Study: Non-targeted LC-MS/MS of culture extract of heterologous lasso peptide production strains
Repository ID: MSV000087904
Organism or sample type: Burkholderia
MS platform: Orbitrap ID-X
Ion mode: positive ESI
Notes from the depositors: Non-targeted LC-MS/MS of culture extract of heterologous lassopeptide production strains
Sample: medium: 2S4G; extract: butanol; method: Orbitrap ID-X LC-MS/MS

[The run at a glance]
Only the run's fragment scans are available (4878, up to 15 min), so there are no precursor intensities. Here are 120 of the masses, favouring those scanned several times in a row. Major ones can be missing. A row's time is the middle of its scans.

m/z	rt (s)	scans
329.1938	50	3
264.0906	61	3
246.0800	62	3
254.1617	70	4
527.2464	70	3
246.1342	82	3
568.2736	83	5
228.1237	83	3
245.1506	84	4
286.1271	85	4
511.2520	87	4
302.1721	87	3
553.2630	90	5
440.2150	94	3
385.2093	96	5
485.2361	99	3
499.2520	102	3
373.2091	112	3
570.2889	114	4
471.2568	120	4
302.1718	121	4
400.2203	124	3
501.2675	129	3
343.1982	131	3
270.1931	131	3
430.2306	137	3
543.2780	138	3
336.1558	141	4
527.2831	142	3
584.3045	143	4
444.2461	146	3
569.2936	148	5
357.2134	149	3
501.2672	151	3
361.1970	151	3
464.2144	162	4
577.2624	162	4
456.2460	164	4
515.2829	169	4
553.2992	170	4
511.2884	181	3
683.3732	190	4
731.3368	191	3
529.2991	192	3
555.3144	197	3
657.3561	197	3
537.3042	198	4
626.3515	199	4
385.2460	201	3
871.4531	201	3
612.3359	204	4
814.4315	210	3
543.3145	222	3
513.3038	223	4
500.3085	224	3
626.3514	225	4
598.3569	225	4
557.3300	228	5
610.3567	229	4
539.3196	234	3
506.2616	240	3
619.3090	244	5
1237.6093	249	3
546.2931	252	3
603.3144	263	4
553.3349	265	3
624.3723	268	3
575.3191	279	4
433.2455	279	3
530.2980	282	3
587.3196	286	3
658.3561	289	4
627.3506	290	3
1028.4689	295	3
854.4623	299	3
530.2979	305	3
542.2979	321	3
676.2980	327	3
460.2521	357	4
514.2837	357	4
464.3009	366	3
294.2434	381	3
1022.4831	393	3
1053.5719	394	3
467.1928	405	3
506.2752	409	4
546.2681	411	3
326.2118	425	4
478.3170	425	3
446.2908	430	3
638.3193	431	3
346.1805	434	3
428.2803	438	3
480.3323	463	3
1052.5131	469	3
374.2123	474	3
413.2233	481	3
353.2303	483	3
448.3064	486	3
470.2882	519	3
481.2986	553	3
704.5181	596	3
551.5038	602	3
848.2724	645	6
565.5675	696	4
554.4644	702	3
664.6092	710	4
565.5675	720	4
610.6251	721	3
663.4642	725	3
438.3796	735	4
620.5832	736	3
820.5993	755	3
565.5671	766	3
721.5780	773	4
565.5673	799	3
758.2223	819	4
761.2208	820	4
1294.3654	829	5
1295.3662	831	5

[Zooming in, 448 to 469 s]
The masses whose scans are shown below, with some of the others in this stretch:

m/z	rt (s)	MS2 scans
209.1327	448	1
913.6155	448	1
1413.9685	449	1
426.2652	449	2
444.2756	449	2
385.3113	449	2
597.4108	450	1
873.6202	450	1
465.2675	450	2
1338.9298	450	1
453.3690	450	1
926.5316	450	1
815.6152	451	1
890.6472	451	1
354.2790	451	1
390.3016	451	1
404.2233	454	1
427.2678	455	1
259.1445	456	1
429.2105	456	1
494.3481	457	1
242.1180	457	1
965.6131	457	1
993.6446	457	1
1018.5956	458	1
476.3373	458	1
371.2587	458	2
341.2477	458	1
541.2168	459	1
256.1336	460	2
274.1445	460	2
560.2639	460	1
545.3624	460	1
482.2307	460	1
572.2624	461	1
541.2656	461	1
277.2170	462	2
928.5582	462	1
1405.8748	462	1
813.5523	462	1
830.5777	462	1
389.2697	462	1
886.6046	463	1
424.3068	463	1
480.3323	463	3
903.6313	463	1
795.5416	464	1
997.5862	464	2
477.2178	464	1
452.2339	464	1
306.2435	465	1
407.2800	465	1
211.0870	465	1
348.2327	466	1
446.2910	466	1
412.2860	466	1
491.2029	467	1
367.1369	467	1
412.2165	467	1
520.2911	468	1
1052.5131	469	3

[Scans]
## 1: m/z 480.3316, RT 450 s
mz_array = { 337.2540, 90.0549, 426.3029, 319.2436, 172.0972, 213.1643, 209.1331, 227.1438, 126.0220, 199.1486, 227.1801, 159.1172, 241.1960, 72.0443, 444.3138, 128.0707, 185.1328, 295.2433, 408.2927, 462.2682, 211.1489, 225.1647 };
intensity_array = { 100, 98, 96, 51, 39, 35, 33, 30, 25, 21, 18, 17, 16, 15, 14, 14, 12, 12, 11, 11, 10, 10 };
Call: [M+H]+, C27H45NO6, C(CC(C)C1CCC2C3C(O)CC4CC(O)CCC4(C)C3CC(O)C12C)C(=O)NC(C)C(=O)O, Ala-CA [level 2].
Peaks:
  m/z 337.2540 C24H33O+
  m/z 241.1960 C18H25+
  m/z 227.1801 C17H23+
  m/z 227.1438 C16H19O+
  m/z 225.1647 C17H21+
  m/z 213.1643 C16H21+
  m/z 211.1489 C16H19+
  m/z 209.1331 C16H17+
  m/z 199.1486 C15H19+
  m/z 185.1328 C14H17+
  m/z 172.0972 C8H14NO3+ (piece *C(C)CCC(=O)NC(C)C(=O)O)
  m/z 159.1172 C12H15+
  m/z 90.0549 C3H8NO2+

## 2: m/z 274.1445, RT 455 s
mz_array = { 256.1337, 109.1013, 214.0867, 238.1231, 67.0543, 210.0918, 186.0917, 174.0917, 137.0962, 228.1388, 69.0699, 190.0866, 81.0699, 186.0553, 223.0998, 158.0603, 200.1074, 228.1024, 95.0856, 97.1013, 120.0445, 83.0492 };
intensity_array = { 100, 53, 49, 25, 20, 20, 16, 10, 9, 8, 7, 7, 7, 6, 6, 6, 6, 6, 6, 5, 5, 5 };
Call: Likely formula C16H19NO3 ([M+H]+, ion C16H20NO3+).
Peaks:
  m/z 256.1337 C16H18NO2+ loss of H2O
  m/z 238.1231 C16H16NO+ loss of 2 H2O
  m/z 228.1388 C15H18NO+ loss of CH2O2
  m/z 228.1024 C14H14NO2+ loss of C2H6O
  m/z 214.0867 C13H12NO2+ loss of C3H8O
  m/z 210.0918 C14H12NO+
  m/z 200.1074 C13H14NO+ loss of C3H6O2
  m/z 190.0866 C11H12NO2+ loss of C5H8O
  m/z 186.0917 C12H12NO+ loss of C4H8O2
  m/z 186.0553 C11H8NO2+ loss of C5H12O
  m/z 174.0917 C11H12NO+
  m/z 158.0603 C10H8NO+
  m/z 137.0962 C9H13O+
  m/z 120.0445 C7H6NO+
  m/z 109.1013 C8H13+
  m/z 97.1013 C7H13+
  m/z 95.0856 C7H11+
  m/z 83.0492 C5H7O+
  m/z 81.0699 C6H9+
  m/z 69.0699 C5H9+
  m/z 67.0543 C5H7+

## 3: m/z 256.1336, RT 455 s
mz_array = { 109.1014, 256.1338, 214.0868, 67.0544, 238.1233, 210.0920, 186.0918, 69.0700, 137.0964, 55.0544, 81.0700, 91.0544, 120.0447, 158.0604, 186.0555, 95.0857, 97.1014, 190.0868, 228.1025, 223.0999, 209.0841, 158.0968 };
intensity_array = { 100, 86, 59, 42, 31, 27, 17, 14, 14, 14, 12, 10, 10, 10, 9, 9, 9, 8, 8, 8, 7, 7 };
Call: Appears at about the same time as scan 2, and the two masses fit one molecule, C16H19NO3, as [M+H]+ there and [M+H-H2O]+ here. That would make the ion C16H18NO2+.
Peaks:
  m/z 256.1338 C16H18NO2+ (precursor)
  m/z 238.1233 C16H16NO+ loss of H2O
  m/z 228.1025 C14H14NO2+ loss of C2H4
  m/z 214.0868 C13H12NO2+ loss of C3H6
  m/z 210.0920 C14H12NO+ loss of C2H6O
  m/z 190.0868 C11H12NO2+ loss of C5H6
  m/z 186.0918 C12H12NO+ loss of C4H6O
  m/z 186.0555 C11H8NO2+ loss of C5H10
  m/z 158.0968 C11H12N+ loss of C5H6O2
  m/z 158.0604 C10H8NO+ loss of C6H10O
  m/z 137.0964 C9H13O+
  m/z 120.0447 C7H6NO+
  m/z 109.1014 C8H13+
  m/z 97.1014 C7H13+
  m/z 95.0857 C7H11+
  m/z 91.0544 C7H7+
  m/z 81.0700 C6H9+
  m/z 69.0700 C5H9+
  m/z 67.0544 C5H7+
  m/z 55.0544 C4H7+

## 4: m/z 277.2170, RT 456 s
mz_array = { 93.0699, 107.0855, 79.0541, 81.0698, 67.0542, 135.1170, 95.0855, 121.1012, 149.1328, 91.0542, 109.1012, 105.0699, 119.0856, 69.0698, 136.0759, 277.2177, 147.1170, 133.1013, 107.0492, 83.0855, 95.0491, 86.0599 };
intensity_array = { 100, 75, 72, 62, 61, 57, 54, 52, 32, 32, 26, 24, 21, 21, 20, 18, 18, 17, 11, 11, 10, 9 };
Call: Composition C18H29O2+; not identified further.
Peaks:
  m/z 277.2177 C18H29O2+ (precursor)
  m/z 149.1328 C11H17+
  m/z 147.1170 C11H15+
  m/z 135.1170 C10H15+
  m/z 133.1013 C10H13+
  m/z 121.1012 C9H13+
  m/z 119.0856 C9H11+
  m/z 109.1012 C8H13+
  m/z 107.0855 C8H11+
  m/z 107.0492 C7H7O+
  m/z 105.0699 C8H9+
  m/z 95.0855 C7H11+
  m/z 95.0491 C6H7O+
  m/z 93.0699 C7H9+
  m/z 91.0542 C7H7+
  m/z 83.0855 C6H11+
  m/z 81.0698 C6H9+
  m/z 79.0541 C6H7+
  m/z 69.0698 C5H9+
  m/z 67.0542 C5H7+

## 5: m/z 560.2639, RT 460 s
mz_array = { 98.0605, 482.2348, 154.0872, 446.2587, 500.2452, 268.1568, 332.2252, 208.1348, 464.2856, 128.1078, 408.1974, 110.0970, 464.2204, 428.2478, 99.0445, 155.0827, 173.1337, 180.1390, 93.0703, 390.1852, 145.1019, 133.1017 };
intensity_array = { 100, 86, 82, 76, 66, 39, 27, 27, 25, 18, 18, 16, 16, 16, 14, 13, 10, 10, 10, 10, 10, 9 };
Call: Tentative composition C27H43ClNO9+. Another ion of the same compound would help confirm this.

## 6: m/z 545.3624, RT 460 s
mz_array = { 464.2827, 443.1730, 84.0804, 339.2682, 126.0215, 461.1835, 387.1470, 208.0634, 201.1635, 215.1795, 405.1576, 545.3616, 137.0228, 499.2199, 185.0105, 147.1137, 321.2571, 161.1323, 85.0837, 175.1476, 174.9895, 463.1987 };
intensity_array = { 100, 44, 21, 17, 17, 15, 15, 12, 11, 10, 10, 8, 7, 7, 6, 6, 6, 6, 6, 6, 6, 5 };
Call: Likely formula C28H49NO6S ([M+NH4]+, ion C28H53N2O6S+). Class: Steroids and steroid derivatives.
Peaks:
  m/z 545.3616 C28H53N2O6S+ (precursor)
  m/z 464.2827 C26H42NO4S+
  m/z 321.2571 C16H37N2O2S+
  m/z 215.1795 C16H23+
  m/z 208.0634 C7H14NO4S+
  m/z 201.1635 C15H21+
  m/z 175.1476 C13H19+
  m/z 161.1323 C12H17+
  m/z 147.1137 C6H15N2O2+
  m/z 137.0228 C7H5O3+
  m/z 126.0215 C2H8NO3S+
  m/z 84.0804 C5H10N+
Chance of each structure for C28H49NO6S [M+NH4]+:
  CCOC1CCC2(C)C(C1)CC(O)C1C2CCC2(C)C(C(C)CCC(=O)NCCS(=O)(=O)O)CCC12: 0.13
  CCOC1CC2CC(O)CCC2(C)C2CCC3(C)C(C(C)CCC(=O)NCCS(=O)(=O)O)CCC3C12: 0.11
  something else: 0.76

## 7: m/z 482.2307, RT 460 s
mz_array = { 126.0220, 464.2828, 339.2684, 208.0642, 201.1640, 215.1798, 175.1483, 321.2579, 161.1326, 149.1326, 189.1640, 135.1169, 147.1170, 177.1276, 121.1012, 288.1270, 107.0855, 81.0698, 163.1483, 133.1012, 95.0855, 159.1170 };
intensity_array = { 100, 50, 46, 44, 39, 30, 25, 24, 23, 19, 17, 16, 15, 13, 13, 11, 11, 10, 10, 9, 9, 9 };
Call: Fragments with one fitting formula: 163.1483 C12H19+, 161.1326 C12H17+, 159.1170 C12H15+, 149.1326 C11H17+, 147.1170 C11H15+, 135.1169 C10H15+, 133.1012 C10H13+, 121.1012 C9H13+, 107.0855 C8H11+, 95.0855 C7H11+, 81.0698 C6H9+.

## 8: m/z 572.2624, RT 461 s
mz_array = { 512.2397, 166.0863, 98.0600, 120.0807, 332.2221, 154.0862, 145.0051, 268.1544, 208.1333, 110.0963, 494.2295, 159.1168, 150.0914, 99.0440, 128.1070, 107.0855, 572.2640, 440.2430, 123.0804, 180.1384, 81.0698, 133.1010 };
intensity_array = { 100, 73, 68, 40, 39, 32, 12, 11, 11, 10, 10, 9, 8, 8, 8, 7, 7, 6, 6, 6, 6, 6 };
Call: Likely formula C28H42ClNO9 ([M+H]+, ion C28H43ClNO9+).
Peaks:
  m/z 572.2640 C28H43ClNO9+ (precursor)
  m/z 512.2397 C26H39ClNO7+ loss of C2H4O2
  m/z 494.2295 C26H37ClNO6+ loss of C2H6O3
  m/z 332.2221 C20H30NO3+
  m/z 268.1544 C14H22NO4+
  m/z 208.1333 C12H18NO2+
  m/z 180.1384 C11H18NO+
  m/z 166.0863 C9H12NO2+
  m/z 159.1168 C12H15+
  m/z 154.0862 C8H12NO2+
  m/z 150.0914 C9H12NO+
  m/z 145.0051 C6H6ClO2+
  m/z 133.1010 C10H13+
  m/z 128.1070 C7H14NO+
  m/z 123.0804 C8H11O+
  m/z 120.0807 C8H10N+
  m/z 110.0963 C7H12N+
  m/z 107.0855 C8H11+
  m/z 99.0440 C5H7O2+
  m/z 98.0600 C5H8NO+
  m/z 81.0698 C6H9+
Chance of each structure for C28H42ClNO9 [M+H]+:
  Thailanstatin B, CC(=O)OC(C)C=CC(=O)NC1CC(C)C(CC=C(C)C=CC2OC(CC(=O)O)CC(O)(CCl)C2O)OC1C: 0.56
  something else: 0.44

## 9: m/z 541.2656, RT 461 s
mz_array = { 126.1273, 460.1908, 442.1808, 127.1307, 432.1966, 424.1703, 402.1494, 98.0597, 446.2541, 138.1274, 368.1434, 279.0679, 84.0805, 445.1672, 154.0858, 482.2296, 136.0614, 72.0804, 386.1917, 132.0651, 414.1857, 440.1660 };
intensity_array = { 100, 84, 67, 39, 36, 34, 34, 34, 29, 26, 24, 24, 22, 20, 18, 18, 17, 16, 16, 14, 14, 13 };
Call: Fragments with one fitting formula: 138.1274 C9H16N+, 132.0651 C5H10NO3+, 126.1273 C8H16N+, 84.0805 C5H10N+, 72.0804 C4H10N+. Often a marker: 84.0805 (lysine or pipecolate immonium); isomers are possible.

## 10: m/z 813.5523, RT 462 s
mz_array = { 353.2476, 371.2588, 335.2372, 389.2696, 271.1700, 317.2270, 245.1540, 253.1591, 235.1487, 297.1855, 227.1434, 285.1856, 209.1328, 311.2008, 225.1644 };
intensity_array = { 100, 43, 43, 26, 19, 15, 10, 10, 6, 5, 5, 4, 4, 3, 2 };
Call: Composition C48H77O10+; not identified further. Class: Steroids and steroid derivatives.
Peaks:
  m/z 389.2696 C24H37O4+
  m/z 371.2588 C24H35O3+
  m/z 353.2476 C24H33O2+
  m/z 335.2372 C24H31O+
  m/z 317.2270 C24H29+
  m/z 297.1855 C20H25O2+
  m/z 271.1700 C18H23O2+
  m/z 253.1591 C18H21O+
  m/z 245.1540 C16H21O2+
  m/z 235.1487 C18H19+
  m/z 227.1434 C16H19O+

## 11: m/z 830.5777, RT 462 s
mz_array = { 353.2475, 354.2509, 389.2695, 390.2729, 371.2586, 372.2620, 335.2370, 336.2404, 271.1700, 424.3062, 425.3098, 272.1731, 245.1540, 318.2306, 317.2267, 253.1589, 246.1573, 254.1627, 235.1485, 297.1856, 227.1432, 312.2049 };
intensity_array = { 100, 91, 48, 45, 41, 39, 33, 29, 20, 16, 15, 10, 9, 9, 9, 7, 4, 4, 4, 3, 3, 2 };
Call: Composition C48H80NO10+; not identified further. Another ion of the same compound would help confirm this.
Peaks:
  m/z 425.3098 C21H45O8+
  m/z 424.3062 C24H42NO5+
  m/z 389.2695 C24H37O4+
  m/z 371.2586 C24H35O3+
  m/z 353.2475 C24H33O2+
  m/z 335.2370 C24H31O+
  m/z 317.2267 C24H29+
  m/z 271.1700 C18H23O2+
  m/z 253.1589 C18H21O+
  m/z 245.1540 C16H21O2+

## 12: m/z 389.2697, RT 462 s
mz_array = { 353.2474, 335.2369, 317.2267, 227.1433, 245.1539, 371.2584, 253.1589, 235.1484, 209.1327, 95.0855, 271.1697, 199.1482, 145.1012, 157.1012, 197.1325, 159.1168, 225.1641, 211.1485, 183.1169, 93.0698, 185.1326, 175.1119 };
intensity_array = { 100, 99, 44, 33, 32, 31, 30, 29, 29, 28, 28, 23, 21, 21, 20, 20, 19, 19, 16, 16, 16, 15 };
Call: Composition C24H37O4+; not identified further. Class: Steroids and steroid derivatives.
Peaks:
  m/z 371.2584 C24H35O3+ loss of H2O
  m/z 353.2474 C24H33O2+ loss of 2 H2O
  m/z 335.2369 C24H31O+ loss of 3 H2O
  m/z 317.2267 C24H29+
  m/z 271.1697 C18H23O2+
  m/z 245.1539 C16H21O2+
  m/z 227.1433 C16H19O+
  m/z 225.1641 C17H21+
  m/z 211.1485 C16H19+
  m/z 209.1327 C16H17+
  m/z 199.1482 C15H19+
  m/z 197.1325 C15H17+
  m/z 185.1326 C14H17+
  m/z 183.1169 C14H15+
  m/z 175.1119 C12H15O+
  m/z 159.1168 C12H15+
  m/z 157.1012 C12H13+
  m/z 145.1012 C11H13+
  m/z 95.0855 C7H11+
  m/z 93.0698 C7H9+

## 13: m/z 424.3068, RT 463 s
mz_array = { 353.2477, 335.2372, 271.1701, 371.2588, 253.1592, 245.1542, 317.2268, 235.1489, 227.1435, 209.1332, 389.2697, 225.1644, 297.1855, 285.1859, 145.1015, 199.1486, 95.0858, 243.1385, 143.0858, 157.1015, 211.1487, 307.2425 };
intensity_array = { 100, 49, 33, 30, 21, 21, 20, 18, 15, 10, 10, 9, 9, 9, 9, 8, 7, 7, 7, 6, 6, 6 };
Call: Likely 7-Ketodeoxycholic acid, CC(CCC(=O)O)C1CCC2C3C(=O)CC4CC(O)CCC4(C)C3CC(O)C12C or a close isomer (C24H38O5, [M+NH4]+). Class: Steroids and steroid derivatives.
Peaks:
  m/z 389.2697 C24H37O4+ loss of H2O + NH3
  m/z 371.2588 C24H35O3+ loss of 2 H2O + NH3
  m/z 353.2477 C24H33O2+
  m/z 335.2372 C24H31O+
  m/z 307.2425 C23H31+
  m/z 227.1435 C16H19O+
  m/z 225.1644 C17H21+
  m/z 211.1487 C16H19+
  m/z 209.1332 C16H17+
  m/z 199.1486 C15H19+
  m/z 157.1015 C12H13+
  m/z 145.1015 C11H13+
  m/z 143.0858 C11H11+
  m/z 95.0858 C7H11+
Chance of each structure for C24H38O5 [M+NH4]+:
  7-Ketodeoxycholic acid, CC(CCC(=O)O)C1CCC2C3C(=O)CC4CC(O)CCC4(C)C3CC(O)C12C: 0.44
  something else: 0.56

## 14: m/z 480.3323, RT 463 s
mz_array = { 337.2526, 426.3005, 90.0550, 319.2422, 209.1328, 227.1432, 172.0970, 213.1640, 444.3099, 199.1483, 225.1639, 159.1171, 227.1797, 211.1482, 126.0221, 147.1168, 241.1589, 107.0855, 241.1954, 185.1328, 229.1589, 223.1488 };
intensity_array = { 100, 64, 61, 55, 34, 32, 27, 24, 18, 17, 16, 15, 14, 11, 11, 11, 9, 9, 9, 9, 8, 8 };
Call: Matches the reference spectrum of Ala-CA. Formula C27H45NO6, ion [M+H]+, structure CC(NC(=O)CCC(C)C1CCC2C3C(O)CC4CC(O)CCC4(C)C3CC(O)C12C)C(=O)O.
Peaks:
  m/z 444.3099 C27H42NO4+ loss of 2 H2O
  m/z 426.3005 C27H40NO3+ loss of 3 H2O
  m/z 337.2526 C24H33O+
  m/z 319.2422 C24H31+
  m/z 241.1954 C18H25+
  m/z 241.1589 C17H21O+
  m/z 229.1589 C16H21O+
  m/z 227.1797 C17H23+
  m/z 227.1432 C16H19O+
  m/z 225.1639 C17H21+
  m/z 223.1488 C17H19+
  m/z 213.1640 C16H21+
  m/z 211.1482 C16H19+
  m/z 209.1328 C16H17+
  m/z 199.1483 C15H19+
  m/z 185.1328 C14H17+
  m/z 172.0970 C8H14NO3+ (piece *C(C)CCC(=O)NC(C)C(=O)O)
  m/z 159.1171 C12H15+
  m/z 147.1168 C11H15+
  m/z 107.0855 C8H11+
  m/z 90.0550 C3H8NO2+

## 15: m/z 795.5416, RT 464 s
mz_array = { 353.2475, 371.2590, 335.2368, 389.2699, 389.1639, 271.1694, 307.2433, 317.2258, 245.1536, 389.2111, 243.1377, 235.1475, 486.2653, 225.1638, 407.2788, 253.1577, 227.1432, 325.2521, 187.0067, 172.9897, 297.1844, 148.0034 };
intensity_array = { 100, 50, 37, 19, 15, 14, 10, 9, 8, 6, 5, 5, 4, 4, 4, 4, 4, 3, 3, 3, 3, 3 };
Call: Composition C48H75O9+; not identified further. Another ion of the same compound would help confirm this.
Peaks:
  m/z 389.2699 C24H37O4+
  m/z 389.2111 C26H29O3+
  m/z 371.2590 C24H35O3+
  m/z 353.2475 C24H33O2+
  m/z 335.2368 C24H31O+
  m/z 317.2258 C24H29+
  m/z 307.2433 C23H31+
  m/z 271.1694 C18H23O2+
  m/z 245.1536 C16H21O2+
  m/z 243.1377 C16H19O2+
  m/z 235.1475 C18H19+

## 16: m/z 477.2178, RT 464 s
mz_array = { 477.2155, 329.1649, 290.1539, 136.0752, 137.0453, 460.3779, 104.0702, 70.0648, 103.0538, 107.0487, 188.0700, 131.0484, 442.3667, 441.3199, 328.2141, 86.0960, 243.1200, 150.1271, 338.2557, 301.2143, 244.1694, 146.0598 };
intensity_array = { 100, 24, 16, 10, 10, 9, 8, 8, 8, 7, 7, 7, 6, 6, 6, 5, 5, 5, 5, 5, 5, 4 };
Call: Fragments with one fitting formula: 104.0702 C4H10NO2+, 103.0538 C8H7+, 86.0960 C5H12N+, 70.0648 C4H8N+. Often a marker: 86.0960 (leucine or isoleucine immonium), 70.0648 (proline immonium); isomers are possible.

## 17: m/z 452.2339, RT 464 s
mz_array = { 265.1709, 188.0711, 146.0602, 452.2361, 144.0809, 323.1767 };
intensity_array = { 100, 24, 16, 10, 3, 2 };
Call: Formula candidates: C29H30N3O2+ 0.72. The first would be C29H29N3O2 as [M+H]+. Assuming C29H30N3O2+: assigned product ions: 265.1709 C18H21N2+, 188.0711 C11H10NO2+, 146.0602 C9H8NO+.

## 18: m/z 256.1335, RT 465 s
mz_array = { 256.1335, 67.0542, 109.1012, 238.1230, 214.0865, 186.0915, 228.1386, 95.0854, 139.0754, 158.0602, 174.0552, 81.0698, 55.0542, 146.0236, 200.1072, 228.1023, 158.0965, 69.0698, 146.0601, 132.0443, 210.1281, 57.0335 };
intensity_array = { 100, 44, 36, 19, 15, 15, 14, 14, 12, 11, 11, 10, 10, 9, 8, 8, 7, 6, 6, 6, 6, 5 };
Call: Comes out with scan 2, and together they fit one molecule, C16H19NO3, as [M+H]+ there and [M+H-H2O]+ here. The ion is then C16H18NO2+.
Peaks:
  m/z 256.1335 C16H18NO2+ (precursor)
  m/z 238.1230 C16H16NO+ loss of H2O
  m/z 228.1386 C15H18NO+ loss of CO
  m/z 228.1023 C14H14NO2+ loss of C2H4
  m/z 214.0865 C13H12NO2+ loss of C3H6
  m/z 210.1281 C15H16N+ loss of CH2O2
  m/z 200.1072 C13H14NO+ loss of C3H4O
  m/z 186.0915 C12H12NO+ loss of C4H6O
  m/z 174.0552 C10H8NO2+ loss of C6H10
  m/z 158.0965 C11H12N+ loss of C5H6O2
  m/z 158.0602 C10H8NO+ loss of C6H10O
  m/z 146.0601 C9H8NO+
  m/z 139.0754 C8H11O2+
  m/z 132.0443 C8H6NO+
  m/z 109.1012 C8H13+
  m/z 95.0854 C7H11+
  m/z 81.0698 C6H9+
  m/z 69.0698 C5H9+
  m/z 67.0542 C5H7+
  m/z 57.0335 C3H5O+
  m/z 55.0542 C4H7+

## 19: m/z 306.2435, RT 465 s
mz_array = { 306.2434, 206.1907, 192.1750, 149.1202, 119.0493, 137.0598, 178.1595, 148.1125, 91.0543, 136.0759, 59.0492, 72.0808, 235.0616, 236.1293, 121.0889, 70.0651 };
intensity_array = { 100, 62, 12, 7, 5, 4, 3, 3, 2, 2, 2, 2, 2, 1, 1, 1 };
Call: Composition C19H32NO2+; not identified further.
Peaks:
  m/z 306.2434 C19H32NO2+ (precursor)
  m/z 206.1907 C14H24N+
  m/z 192.1750 C13H22N+
  m/z 178.1595 C12H20N+
  m/z 149.1202 C10H15N+•
  m/z 148.1125 C10H14N+
  m/z 137.0598 C8H9O2+
  m/z 119.0493 C8H7O+

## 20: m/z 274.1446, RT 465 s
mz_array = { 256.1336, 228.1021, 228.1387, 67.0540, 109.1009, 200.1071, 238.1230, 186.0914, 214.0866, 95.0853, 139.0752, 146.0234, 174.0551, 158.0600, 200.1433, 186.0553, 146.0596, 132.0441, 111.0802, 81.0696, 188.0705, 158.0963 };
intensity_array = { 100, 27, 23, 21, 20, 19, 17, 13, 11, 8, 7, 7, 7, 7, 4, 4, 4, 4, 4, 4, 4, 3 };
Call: Likely formula C16H19NO3 ([M+H]+, ion C16H20NO3+).
Peaks:
  m/z 256.1336 C16H18NO2+ loss of H2O
  m/z 238.1230 C16H16NO+ loss of 2 H2O
  m/z 228.1387 C15H18NO+ loss of CH2O2
  m/z 228.1021 C14H14NO2+ loss of C2H6O
  m/z 214.0866 C13H12NO2+ loss of C3H8O
  m/z 200.1433 C14H18N+ loss of C2H2O3
  m/z 200.1071 C13H14NO+ loss of C3H6O2
  m/z 186.0914 C12H12NO+ loss of C4H8O2
  m/z 186.0553 C11H8NO2+ loss of C5H12O
  m/z 174.0551 C10H8NO2+
  m/z 158.0600 C10H8NO+
  m/z 146.0596 C9H8NO+
  m/z 139.0752 C8H11O2+
  m/z 132.0441 C8H6NO+
  m/z 109.1009 C8H13+
  m/z 95.0853 C7H11+
  m/z 67.0540 C5H7+

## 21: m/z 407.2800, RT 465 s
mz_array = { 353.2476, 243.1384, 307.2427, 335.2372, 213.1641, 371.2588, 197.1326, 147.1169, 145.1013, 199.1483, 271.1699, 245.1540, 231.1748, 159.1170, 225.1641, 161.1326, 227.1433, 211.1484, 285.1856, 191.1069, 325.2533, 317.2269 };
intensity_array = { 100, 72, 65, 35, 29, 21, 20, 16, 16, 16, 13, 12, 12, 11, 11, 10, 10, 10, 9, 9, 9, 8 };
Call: Appears at about the same time as scan 13, and together they fit one molecule, C24H38O5, as [M+NH4]+ there and [M+H]+ here. Without that clue: [M+H]+, C24H38O5, CC(CCC(=O)O)C1CCC2C3C(O)CC4CC(O)CCC4(C)C3CC(=O)C12C, 3-alpha-7-beta-12-keto [level 2]. Compound class: Lipids and lipid-like molecules / Steroids and steroid derivatives.
Peaks:
  m/z 371.2588 C24H35O3+ loss of 2 H2O
  m/z 353.2476 C24H33O2+ loss of 3 H2O
  m/z 335.2372 C24H31O+
  m/z 325.2533 C23H33O+
  m/z 317.2269 C24H29+
  m/z 307.2427 C23H31+
  m/z 245.1540 C16H21O2+
  m/z 231.1748 C16H23O+
  m/z 213.1641 C16H21+
  m/z 211.1484 C16H19+
  m/z 199.1483 C15H19+
  m/z 197.1326 C15H17+
  m/z 191.1069 C12H15O2+
  m/z 161.1326 C12H17+
  m/z 159.1170 C12H15+
  m/z 147.1169 C11H15+
  m/z 145.1013 C11H13+

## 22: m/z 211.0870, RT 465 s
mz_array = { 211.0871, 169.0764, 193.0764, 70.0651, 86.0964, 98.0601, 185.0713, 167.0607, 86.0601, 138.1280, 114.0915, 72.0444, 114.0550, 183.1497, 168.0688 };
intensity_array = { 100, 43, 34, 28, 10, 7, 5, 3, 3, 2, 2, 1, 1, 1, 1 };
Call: C13H10N2O, [M+H]+: 1-acetyl beta carboline or an isomer (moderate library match). c12ccccc1c1ccnc(C(C)=O)c1[nH]2. Class: Alkaloids and derivatives / Harmala alkaloids.
Peaks:
  m/z 211.0871 C13H11N2O+ (precursor)
  m/z 193.0764 C13H9N2+ loss of H2O
  m/z 185.0713 C11H9N2O+ loss of C2H2
  m/z 169.0764 C11H9N2+ loss of C2H2O
  m/z 167.0607 C11H7N2+ loss of C2H4O

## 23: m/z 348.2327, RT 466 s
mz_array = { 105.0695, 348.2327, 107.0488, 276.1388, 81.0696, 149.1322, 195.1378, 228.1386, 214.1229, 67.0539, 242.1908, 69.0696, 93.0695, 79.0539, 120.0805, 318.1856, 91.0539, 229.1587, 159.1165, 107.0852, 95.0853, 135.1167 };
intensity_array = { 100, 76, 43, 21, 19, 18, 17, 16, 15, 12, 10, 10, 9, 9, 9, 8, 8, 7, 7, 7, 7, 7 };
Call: Likely formula C24H29NO ([M+H]+, ion C24H30NO+).
Peaks:
  m/z 348.2327 C24H30NO+ (precursor)
  m/z 318.1856 C22H24NO+ loss of C2H6
  m/z 276.1388 C19H18NO+ loss of C5H12
  m/z 242.1908 C17H24N+
  m/z 229.1587 C16H21O+
  m/z 228.1386 C15H18NO+
  m/z 214.1229 C14H16NO+
  m/z 159.1165 C12H15+
  m/z 149.1322 C11H17+
  m/z 135.1167 C10H15+
  m/z 120.0805 C8H10N+
  m/z 107.0852 C8H11+
  m/z 107.0488 C7H7O+
  m/z 105.0695 C8H9+
  m/z 95.0853 C7H11+
  m/z 93.0695 C7H9+
  m/z 91.0539 C7H7+
  m/z 81.0696 C6H9+
  m/z 79.0539 C6H7+
  m/z 69.0696 C5H9+
  m/z 67.0539 C5H7+

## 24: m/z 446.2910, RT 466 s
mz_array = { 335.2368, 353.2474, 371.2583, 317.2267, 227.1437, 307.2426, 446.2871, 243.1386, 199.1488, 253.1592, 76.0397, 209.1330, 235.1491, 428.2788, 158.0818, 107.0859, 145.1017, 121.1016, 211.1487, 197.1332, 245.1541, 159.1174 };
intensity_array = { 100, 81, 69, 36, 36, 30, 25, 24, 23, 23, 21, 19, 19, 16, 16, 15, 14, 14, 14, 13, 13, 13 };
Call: Level 3: related to the [M+H]+ ion of a known compound, CC(CCC(=O)OCCN)C1CCC2C3C(O)CC4CC(O)CCC4(C)C3CC(=O)C12C, with -H4 (-4.0313 Da). Formula C26H39NO5, [M+H]+. Likely change: four fewer hydrogens (two more double bonds or rings). The formula is firmer than the structure.
Peaks:
  m/z 446.2871 C26H40NO5+ (precursor)
  m/z 428.2788 C26H38NO4+ loss of H2O
  m/z 371.2583 C24H35O3+ loss of C2H5NO2
  m/z 353.2474 C24H33O2+ loss of C2H7NO3
  m/z 335.2368 C24H31O+
  m/z 317.2267 C24H29+
  m/z 307.2426 C23H31+
  m/z 253.1592 C18H21O+
  m/z 245.1541 C16H21O2+
  m/z 243.1386 C16H19O2+
  m/z 235.1491 C18H19+
  m/z 227.1437 C16H19O+
  m/z 211.1487 C16H19+
  m/z 209.1330 C16H17+
  m/z 199.1488 C15H19+
  m/z 197.1332 C15H17+
  m/z 159.1174 C12H15+
  m/z 145.1017 C11H13+
  m/z 121.1016 C9H13+
  m/z 107.0859 C8H11+

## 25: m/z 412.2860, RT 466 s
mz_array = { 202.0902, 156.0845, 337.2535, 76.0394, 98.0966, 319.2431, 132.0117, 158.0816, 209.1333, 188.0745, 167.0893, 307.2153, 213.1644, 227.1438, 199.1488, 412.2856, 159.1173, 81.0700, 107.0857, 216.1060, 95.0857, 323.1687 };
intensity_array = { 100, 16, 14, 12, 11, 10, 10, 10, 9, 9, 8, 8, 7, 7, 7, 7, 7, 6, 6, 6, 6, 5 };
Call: Composition C26H38NO3+; not identified further. Another ion of the same compound would help confirm this. Much of the strong signal is not assigned to this ion.

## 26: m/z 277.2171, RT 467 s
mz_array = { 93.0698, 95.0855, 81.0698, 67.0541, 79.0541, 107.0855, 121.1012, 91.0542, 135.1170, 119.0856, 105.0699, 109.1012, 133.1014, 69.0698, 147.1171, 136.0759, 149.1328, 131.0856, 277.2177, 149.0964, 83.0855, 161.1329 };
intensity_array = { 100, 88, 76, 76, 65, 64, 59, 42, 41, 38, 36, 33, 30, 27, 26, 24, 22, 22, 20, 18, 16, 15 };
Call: Composition C18H29O2+; not identified further. Class: Fatty Acyls.
Peaks:
  m/z 277.2177 C18H29O2+ (precursor)
  m/z 161.1329 C12H17+
  m/z 149.1328 C11H17+
  m/z 149.0964 C10H13O+
  m/z 147.1171 C11H15+
  m/z 135.1170 C10H15+
  m/z 133.1014 C10H13+
  m/z 131.0856 C10H11+
  m/z 121.1012 C9H13+
  m/z 119.0856 C9H11+
  m/z 109.1012 C8H13+
  m/z 107.0855 C8H11+
  m/z 105.0699 C8H9+
  m/z 95.0855 C7H11+
  m/z 93.0698 C7H9+
  m/z 91.0542 C7H7+
  m/z 83.0855 C6H11+
  m/z 81.0698 C6H9+
  m/z 79.0541 C6H7+
  m/z 69.0698 C5H9+
  m/z 67.0541 C5H7+

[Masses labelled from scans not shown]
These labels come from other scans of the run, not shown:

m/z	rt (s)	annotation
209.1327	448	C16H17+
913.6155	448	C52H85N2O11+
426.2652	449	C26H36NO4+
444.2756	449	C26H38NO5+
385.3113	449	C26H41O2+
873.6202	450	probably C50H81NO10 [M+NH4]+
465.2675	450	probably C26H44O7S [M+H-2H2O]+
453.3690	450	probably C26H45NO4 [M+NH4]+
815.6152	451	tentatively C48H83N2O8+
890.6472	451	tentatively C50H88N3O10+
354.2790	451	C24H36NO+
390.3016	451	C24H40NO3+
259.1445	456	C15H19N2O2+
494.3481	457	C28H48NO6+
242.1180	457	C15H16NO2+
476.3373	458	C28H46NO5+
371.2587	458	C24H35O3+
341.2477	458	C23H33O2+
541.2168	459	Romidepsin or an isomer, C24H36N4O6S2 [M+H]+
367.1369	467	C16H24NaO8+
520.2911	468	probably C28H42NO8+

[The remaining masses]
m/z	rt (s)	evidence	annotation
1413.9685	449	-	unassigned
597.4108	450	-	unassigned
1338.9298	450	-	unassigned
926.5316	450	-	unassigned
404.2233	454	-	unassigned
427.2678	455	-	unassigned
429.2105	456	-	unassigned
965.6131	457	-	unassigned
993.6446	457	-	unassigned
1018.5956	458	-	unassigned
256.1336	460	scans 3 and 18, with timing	probably [M+H-H2O]+ of the molecule that gives 274.1445 (C16H19NO3)
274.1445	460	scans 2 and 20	probably C16H19NO3 [M+H]+
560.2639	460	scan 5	tentatively C27H43ClNO9+
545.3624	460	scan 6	probably C28H49NO6S [M+NH4]+
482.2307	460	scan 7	unassigned
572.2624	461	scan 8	probably C28H42ClNO9 [M+H]+
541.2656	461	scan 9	unassigned
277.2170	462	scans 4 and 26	C18H29O2+
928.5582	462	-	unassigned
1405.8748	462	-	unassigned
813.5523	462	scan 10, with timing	probably [2M+H]+ of the molecule that gives 407.2800 (putatively 3-alpha-7-beta-12-keto)
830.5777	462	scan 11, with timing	probably [2M+NH4]+ of the molecule that gives 407.2800 (putatively 3-alpha-7-beta-12-keto)
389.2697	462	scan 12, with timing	probably [M+H-H2O]+ of the molecule that gives 407.2800 (putatively 3-alpha-7-beta-12-keto)
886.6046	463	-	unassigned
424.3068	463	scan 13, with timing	likely 7-Ketodeoxycholic acid or an isomer, C24H38O5 [M+NH4]+, though it may just be [M+NH4]+ of the molecule that gives 407.2800 (putatively 3-alpha-7-beta-12-keto)
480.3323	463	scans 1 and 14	putatively Ala-CA, C27H45NO6 [M+H]+
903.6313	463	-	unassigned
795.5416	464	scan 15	probably C48H75O9+
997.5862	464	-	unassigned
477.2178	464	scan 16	unassigned
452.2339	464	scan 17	unassigned
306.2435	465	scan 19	C19H32NO2+
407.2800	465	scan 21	putatively 3-alpha-7-beta-12-keto, C24H38O5 [M+H]+
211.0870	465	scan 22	tentatively 1-acetyl beta carboline or an isomer, C13H10N2O [M+H]+
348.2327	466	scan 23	probably C24H29NO [M+H]+
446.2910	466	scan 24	probably C26H39NO5 [M+H]+
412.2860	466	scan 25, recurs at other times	probably C26H38NO3+ (the spectrum may be mixed) (perhaps background, or a peak's tail)
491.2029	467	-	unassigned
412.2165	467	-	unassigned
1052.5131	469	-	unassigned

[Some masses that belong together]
- At 460 s, 2 masses probably come from one molecule, C16H19NO3: 274.1445 [M+H]+ and 256.1336 [M+H-H2O]+.
- At 465 s, 4 masses probably come from one molecule, putatively 3-alpha-7-beta-12-keto (C24H38O5): 407.2800 [M+H]+, 389.2697 [M+H-H2O]+, 813.5523 [2M+H]+ and 830.5777 [2M+NH4]+.